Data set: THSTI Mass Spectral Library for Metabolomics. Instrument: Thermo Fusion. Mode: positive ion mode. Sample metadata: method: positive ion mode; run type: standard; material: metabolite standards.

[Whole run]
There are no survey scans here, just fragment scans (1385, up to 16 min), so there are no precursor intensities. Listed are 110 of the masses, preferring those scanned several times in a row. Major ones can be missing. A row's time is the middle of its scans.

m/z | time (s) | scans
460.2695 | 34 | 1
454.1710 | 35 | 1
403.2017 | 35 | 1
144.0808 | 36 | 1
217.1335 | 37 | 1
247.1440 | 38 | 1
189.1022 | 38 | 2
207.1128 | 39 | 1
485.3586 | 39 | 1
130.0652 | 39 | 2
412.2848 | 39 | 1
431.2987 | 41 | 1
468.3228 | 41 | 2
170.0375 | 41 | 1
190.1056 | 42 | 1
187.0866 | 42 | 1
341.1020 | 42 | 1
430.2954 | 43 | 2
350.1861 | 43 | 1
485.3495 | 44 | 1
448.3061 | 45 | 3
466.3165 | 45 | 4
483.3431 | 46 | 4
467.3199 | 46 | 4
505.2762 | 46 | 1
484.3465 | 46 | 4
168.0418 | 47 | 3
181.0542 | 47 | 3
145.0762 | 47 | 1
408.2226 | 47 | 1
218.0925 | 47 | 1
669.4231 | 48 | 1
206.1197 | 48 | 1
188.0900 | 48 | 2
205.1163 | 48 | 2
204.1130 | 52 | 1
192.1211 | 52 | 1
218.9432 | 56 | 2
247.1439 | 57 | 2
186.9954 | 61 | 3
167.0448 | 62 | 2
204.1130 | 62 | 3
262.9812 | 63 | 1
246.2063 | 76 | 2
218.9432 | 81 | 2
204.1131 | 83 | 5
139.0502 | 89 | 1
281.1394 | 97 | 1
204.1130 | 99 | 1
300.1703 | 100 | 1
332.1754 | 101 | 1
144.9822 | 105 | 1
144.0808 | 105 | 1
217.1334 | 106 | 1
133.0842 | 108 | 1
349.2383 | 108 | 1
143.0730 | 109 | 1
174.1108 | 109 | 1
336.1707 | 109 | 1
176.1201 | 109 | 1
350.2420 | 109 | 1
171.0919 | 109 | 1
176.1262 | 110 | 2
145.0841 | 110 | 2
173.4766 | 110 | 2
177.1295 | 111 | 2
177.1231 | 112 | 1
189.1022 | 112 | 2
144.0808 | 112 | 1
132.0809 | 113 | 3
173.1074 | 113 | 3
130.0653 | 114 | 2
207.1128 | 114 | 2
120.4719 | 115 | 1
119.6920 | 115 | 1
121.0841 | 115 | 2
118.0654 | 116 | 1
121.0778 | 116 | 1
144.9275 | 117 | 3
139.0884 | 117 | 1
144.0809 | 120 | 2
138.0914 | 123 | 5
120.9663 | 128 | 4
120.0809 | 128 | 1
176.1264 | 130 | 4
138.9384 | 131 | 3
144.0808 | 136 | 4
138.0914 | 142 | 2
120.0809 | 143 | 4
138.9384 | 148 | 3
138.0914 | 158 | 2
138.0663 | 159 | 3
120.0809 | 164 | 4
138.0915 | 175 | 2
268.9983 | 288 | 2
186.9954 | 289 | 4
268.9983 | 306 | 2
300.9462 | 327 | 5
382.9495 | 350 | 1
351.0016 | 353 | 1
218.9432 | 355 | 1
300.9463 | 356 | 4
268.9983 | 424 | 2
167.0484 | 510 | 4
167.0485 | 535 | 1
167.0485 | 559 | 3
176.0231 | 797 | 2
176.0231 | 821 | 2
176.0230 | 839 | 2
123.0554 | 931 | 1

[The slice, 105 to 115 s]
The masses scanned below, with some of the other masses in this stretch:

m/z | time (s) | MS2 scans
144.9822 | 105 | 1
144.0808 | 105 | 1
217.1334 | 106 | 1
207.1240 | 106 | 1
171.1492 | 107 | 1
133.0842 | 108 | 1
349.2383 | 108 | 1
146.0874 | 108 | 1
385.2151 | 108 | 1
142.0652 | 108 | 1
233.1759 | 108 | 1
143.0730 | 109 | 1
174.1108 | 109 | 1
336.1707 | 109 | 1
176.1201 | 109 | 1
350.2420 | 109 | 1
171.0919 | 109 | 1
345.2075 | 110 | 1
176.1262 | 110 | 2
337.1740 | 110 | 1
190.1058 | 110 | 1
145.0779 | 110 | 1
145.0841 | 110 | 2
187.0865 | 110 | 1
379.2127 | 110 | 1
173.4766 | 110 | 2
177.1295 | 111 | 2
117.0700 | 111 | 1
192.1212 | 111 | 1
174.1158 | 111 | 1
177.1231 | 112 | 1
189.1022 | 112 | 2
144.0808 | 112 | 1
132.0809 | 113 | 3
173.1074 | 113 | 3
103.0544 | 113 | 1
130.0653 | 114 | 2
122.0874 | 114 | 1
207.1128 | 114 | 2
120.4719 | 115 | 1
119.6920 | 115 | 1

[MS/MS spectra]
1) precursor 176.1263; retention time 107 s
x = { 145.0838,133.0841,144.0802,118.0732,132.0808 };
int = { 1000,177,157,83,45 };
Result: Ion formula C11H15N2+; adduct and structure open. The selected precursor is its M+1 isotope peak.

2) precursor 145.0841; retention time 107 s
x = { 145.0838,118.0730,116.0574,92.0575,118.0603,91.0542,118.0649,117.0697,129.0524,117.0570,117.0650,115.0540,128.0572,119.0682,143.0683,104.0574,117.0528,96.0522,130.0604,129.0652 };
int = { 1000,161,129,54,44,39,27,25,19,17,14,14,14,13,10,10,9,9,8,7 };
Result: Ion formula C10H10N+; adduct and structure open. The selected precursor is its M+1 isotope peak.

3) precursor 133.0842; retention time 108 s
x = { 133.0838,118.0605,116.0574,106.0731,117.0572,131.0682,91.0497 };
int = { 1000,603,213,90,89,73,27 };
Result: Ion formula C9H10N+; adduct and structure open. The selected precursor is its M+1 isotope peak.

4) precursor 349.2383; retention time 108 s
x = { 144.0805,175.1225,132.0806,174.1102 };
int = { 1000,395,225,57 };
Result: Tentatively N-Methyltryptamine, CNCCc1c[nH]c2ccccc12 (C11H14N2, [2M+H]+). This ion alone may not settle the call.
Peak formulas, by exact mass: 132.0806: C9H10N+ | 144.0805: C10H10N+ | 175.1225: C11H15N2+

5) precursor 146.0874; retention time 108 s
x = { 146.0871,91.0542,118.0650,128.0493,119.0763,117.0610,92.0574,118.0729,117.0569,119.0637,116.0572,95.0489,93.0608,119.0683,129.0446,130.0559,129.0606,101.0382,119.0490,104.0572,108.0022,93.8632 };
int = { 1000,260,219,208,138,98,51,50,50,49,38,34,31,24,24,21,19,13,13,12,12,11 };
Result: Ion formula probably C10H10N+. The selected precursor is its M+2 isotope peak.

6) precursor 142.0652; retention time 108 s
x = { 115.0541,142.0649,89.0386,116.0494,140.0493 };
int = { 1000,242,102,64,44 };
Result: Ion formula C10H8N+; adduct and structure open.
Peak formulas, by exact mass: 89.0386: C7H5+ (C3H3N lost) | 115.0541: C9H7+ (HCN lost) | 116.0494: C8H6N+ (C2H2 lost) | 142.0649: precursor

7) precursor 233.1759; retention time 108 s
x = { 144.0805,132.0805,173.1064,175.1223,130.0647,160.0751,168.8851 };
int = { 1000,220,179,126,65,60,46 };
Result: Tentative formulas, best first: C13H21N4+ 0.61. The first would be C13H20N4 as [M+H]+. If C13H21N4+: fragments: 175.1223 C11H15N2+, 173.1064 C11H13N2+, 144.0805 C10H10N+, 132.0805 C9H10N+, 130.0647 C9H8N+.

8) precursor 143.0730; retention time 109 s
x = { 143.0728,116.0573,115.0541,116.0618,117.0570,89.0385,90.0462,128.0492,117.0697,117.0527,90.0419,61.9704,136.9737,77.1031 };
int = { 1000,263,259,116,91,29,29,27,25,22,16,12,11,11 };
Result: Neutral losses: HCN to 116.0618. Fragments with one fitting formula: 128.0492 C9H6N+, 115.0541 C9H7+, 89.0385 C7H5+.

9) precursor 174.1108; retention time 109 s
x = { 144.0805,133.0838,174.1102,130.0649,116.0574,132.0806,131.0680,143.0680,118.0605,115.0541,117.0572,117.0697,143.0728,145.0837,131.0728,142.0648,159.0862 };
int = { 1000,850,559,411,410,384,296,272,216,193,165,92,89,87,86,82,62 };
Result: Ion formula C11H13N2+; adduct and structure open. The selected precursor is its M+1 isotope peak.

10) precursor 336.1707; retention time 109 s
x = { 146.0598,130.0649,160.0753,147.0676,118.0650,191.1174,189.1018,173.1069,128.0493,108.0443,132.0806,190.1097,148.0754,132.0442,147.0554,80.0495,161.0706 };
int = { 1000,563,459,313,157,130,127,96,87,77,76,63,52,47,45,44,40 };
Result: Likely formula C20H21N3O2 ([M+H]+, ion C20H22N3O2+).
Peak formulas, by exact mass: 80.0495: C5H6N+ | 108.0443: C6H6NO+ | 118.0650: C8H8N+ | 128.0493: C9H6N+ | 130.0649: C9H8N+ | 132.0442: C8H6NO+ | 132.0806: C9H10N+ | 146.0598: C9H8NO+ | 147.0554: C8H7N2O+ | 147.0676: C9H9NO+• | 148.0754: C9H10NO+ | 160.0753: C10H10NO+ | 161.0706: C9H9N2O+ | 173.1069: C11H13N2+ | 189.1018: C11H13N2O+ | 191.1174: C11H15N2O+

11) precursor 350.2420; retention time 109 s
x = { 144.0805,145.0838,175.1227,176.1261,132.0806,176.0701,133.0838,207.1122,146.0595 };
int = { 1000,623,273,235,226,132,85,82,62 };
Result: Fragments with one fitting formula: 146.0595 C9H8NO+, 144.0805 C10H10N+, 132.0806 C9H10N+.

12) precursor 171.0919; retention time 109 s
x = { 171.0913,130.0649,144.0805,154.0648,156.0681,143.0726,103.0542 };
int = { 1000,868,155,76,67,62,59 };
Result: Ion formula C11H11N2+; adduct and structure open.
Peak formulas, by exact mass: 103.0542: C8H7+ (C3H4N2 lost) | 130.0649: C9H8N+ (C2H3N lost) | 144.0805: C10H10N+ (HCN lost) | 154.0648: C11H8N+ (NH3 lost) | 171.0913: precursor

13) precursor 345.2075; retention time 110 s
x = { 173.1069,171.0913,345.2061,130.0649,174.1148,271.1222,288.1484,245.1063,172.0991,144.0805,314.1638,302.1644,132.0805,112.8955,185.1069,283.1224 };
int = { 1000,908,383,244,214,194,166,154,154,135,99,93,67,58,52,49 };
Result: Ion formula C22H25N4+; adduct and structure open.
Peak formulas, by exact mass: 130.0649: C9H8N+ | 132.0805: C9H10N+ | 144.0805: C10H10N+ | 171.0913: C11H11N2+ | 172.0991: C11H12N2+• | 173.1069: C11H13N2+ | 174.1148: C11H14N2+• | 185.1069: C12H13N2+ | 245.1063: C17H13N2+ | 271.1222: C19H15N2+ (C3H10N2 lost) | 288.1484: C19H18N3+ (C3H7N lost) | 302.1644: C20H20N3+ (C2H5N lost) | 314.1638: C21H20N3+ (CH5N lost) | 345.2061: precursor

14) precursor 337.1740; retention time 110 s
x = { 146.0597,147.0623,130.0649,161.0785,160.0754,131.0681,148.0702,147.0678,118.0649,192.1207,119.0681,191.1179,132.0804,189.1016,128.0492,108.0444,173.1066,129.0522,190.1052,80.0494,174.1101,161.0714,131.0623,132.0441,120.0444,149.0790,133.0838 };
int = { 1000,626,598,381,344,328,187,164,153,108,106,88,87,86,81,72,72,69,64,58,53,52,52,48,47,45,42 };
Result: Likely formula C20H21N3O2 ([M+H]+, ion C20H22N3O2+). The selected precursor is its M+1 isotope peak.

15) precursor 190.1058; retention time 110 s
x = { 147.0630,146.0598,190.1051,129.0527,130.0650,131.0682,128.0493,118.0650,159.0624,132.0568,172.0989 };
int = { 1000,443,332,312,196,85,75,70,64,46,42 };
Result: Ion formula C11H13N2O+; adduct and structure open. The selected precursor is its M+1 isotope peak.

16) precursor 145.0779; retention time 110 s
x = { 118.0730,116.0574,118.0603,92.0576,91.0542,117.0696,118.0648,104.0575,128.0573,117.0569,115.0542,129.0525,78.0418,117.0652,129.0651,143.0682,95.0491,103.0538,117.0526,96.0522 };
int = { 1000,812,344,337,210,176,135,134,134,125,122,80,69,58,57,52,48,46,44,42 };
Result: Fragments with one fitting formula: 115.0542 C9H7+, 91.0542 C7H7+.

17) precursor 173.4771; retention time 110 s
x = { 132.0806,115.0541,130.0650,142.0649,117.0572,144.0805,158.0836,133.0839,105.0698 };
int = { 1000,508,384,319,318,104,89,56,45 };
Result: Unassigned.

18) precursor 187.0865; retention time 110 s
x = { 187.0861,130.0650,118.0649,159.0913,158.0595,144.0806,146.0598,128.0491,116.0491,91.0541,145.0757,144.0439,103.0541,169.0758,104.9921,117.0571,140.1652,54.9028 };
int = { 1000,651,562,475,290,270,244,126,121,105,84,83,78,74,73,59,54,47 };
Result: Ion formula C11H11N2O+; adduct and structure open.
Peak formulas, by exact mass: 91.0541: C7H7+ (C4H4N2O lost) | 103.0541: C8H7+ (C3H4N2O lost) | 116.0491: C8H6N+ (C3H5NO lost) | 118.0649: C8H8N+ (C3H3NO lost) | 128.0491: C9H6N+ (C2H5NO lost) | 130.0650: C9H8N+ (C2H3NO lost) | 144.0439: C9H6NO+ (C2H5N lost) | 144.0806: C10H10N+ (HNCO lost) | 145.0757: C9H9N2+ (C2H2O lost) | 146.0598: C9H8NO+ (C2H3N lost) | 158.0595: C10H8NO+ (CH3N lost) | 159.0913: C10H11N2+ (CO lost) | 169.0758: C11H9N2+ (H2O lost) | 187.0861: precursor

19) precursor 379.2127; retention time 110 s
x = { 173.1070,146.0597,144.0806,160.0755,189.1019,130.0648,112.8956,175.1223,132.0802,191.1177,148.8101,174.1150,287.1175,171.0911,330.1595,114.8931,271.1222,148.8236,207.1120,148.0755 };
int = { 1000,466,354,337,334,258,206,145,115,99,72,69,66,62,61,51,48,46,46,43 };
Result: Tentative formulas, best first: C22H27N4O2+ 0.48. Fragments with one fitting formula: 173.1070 C11H13N2+, 171.0911 C11H11N2+, 144.0806 C10H10N+, 132.0802 C9H10N+, 130.0648 C9H8N+.

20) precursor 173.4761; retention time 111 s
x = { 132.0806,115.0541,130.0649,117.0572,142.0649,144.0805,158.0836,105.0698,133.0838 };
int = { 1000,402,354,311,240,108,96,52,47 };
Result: Unassigned.

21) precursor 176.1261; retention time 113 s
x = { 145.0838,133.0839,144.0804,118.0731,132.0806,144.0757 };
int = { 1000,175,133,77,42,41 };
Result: Ion formula probably C11H15N2+. The selected precursor is its M+1 isotope peak.

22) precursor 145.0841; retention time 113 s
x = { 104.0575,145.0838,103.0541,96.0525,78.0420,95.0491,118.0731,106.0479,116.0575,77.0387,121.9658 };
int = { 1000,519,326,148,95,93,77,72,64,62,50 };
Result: Ion formula C10H10N+; adduct and structure open. The selected precursor is its M+1 isotope peak.

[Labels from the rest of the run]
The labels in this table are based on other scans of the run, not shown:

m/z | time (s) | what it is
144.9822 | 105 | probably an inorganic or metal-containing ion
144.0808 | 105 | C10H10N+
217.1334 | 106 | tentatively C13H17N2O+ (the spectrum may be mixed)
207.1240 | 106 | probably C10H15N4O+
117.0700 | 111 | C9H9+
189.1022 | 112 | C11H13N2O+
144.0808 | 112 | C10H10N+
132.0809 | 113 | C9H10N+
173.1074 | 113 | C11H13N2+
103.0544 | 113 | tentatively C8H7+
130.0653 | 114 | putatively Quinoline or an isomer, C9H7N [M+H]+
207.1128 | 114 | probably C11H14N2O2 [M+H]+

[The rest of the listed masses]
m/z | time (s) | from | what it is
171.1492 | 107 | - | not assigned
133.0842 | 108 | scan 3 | perhaps an isotope peak of C9H10N+
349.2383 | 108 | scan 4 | tentatively N-Methyltryptamine, C11H14N2 [2M+H]+
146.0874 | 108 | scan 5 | perhaps an isotope peak of C10H10N+
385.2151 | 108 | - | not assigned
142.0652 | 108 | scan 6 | C10H8N+
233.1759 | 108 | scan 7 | not assigned
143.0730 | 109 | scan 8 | not assigned
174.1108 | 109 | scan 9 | perhaps an isotope peak of C11H13N2+
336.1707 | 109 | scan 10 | probably C20H21N3O2 [M+H]+
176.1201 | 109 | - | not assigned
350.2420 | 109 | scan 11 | not assigned
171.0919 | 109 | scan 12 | C11H11N2+
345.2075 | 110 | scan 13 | C22H25N4+
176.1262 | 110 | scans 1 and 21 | perhaps an isotope peak of C11H15N2+
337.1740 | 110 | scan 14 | perhaps an isotope peak of C20H22N3O2+
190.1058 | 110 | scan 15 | perhaps an isotope peak of C11H13N2O+
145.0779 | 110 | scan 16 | not assigned
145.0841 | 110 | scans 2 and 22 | perhaps an isotope peak of C10H10N+
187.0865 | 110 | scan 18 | C11H11N2O+
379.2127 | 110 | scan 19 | not assigned
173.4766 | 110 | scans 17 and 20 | not assigned
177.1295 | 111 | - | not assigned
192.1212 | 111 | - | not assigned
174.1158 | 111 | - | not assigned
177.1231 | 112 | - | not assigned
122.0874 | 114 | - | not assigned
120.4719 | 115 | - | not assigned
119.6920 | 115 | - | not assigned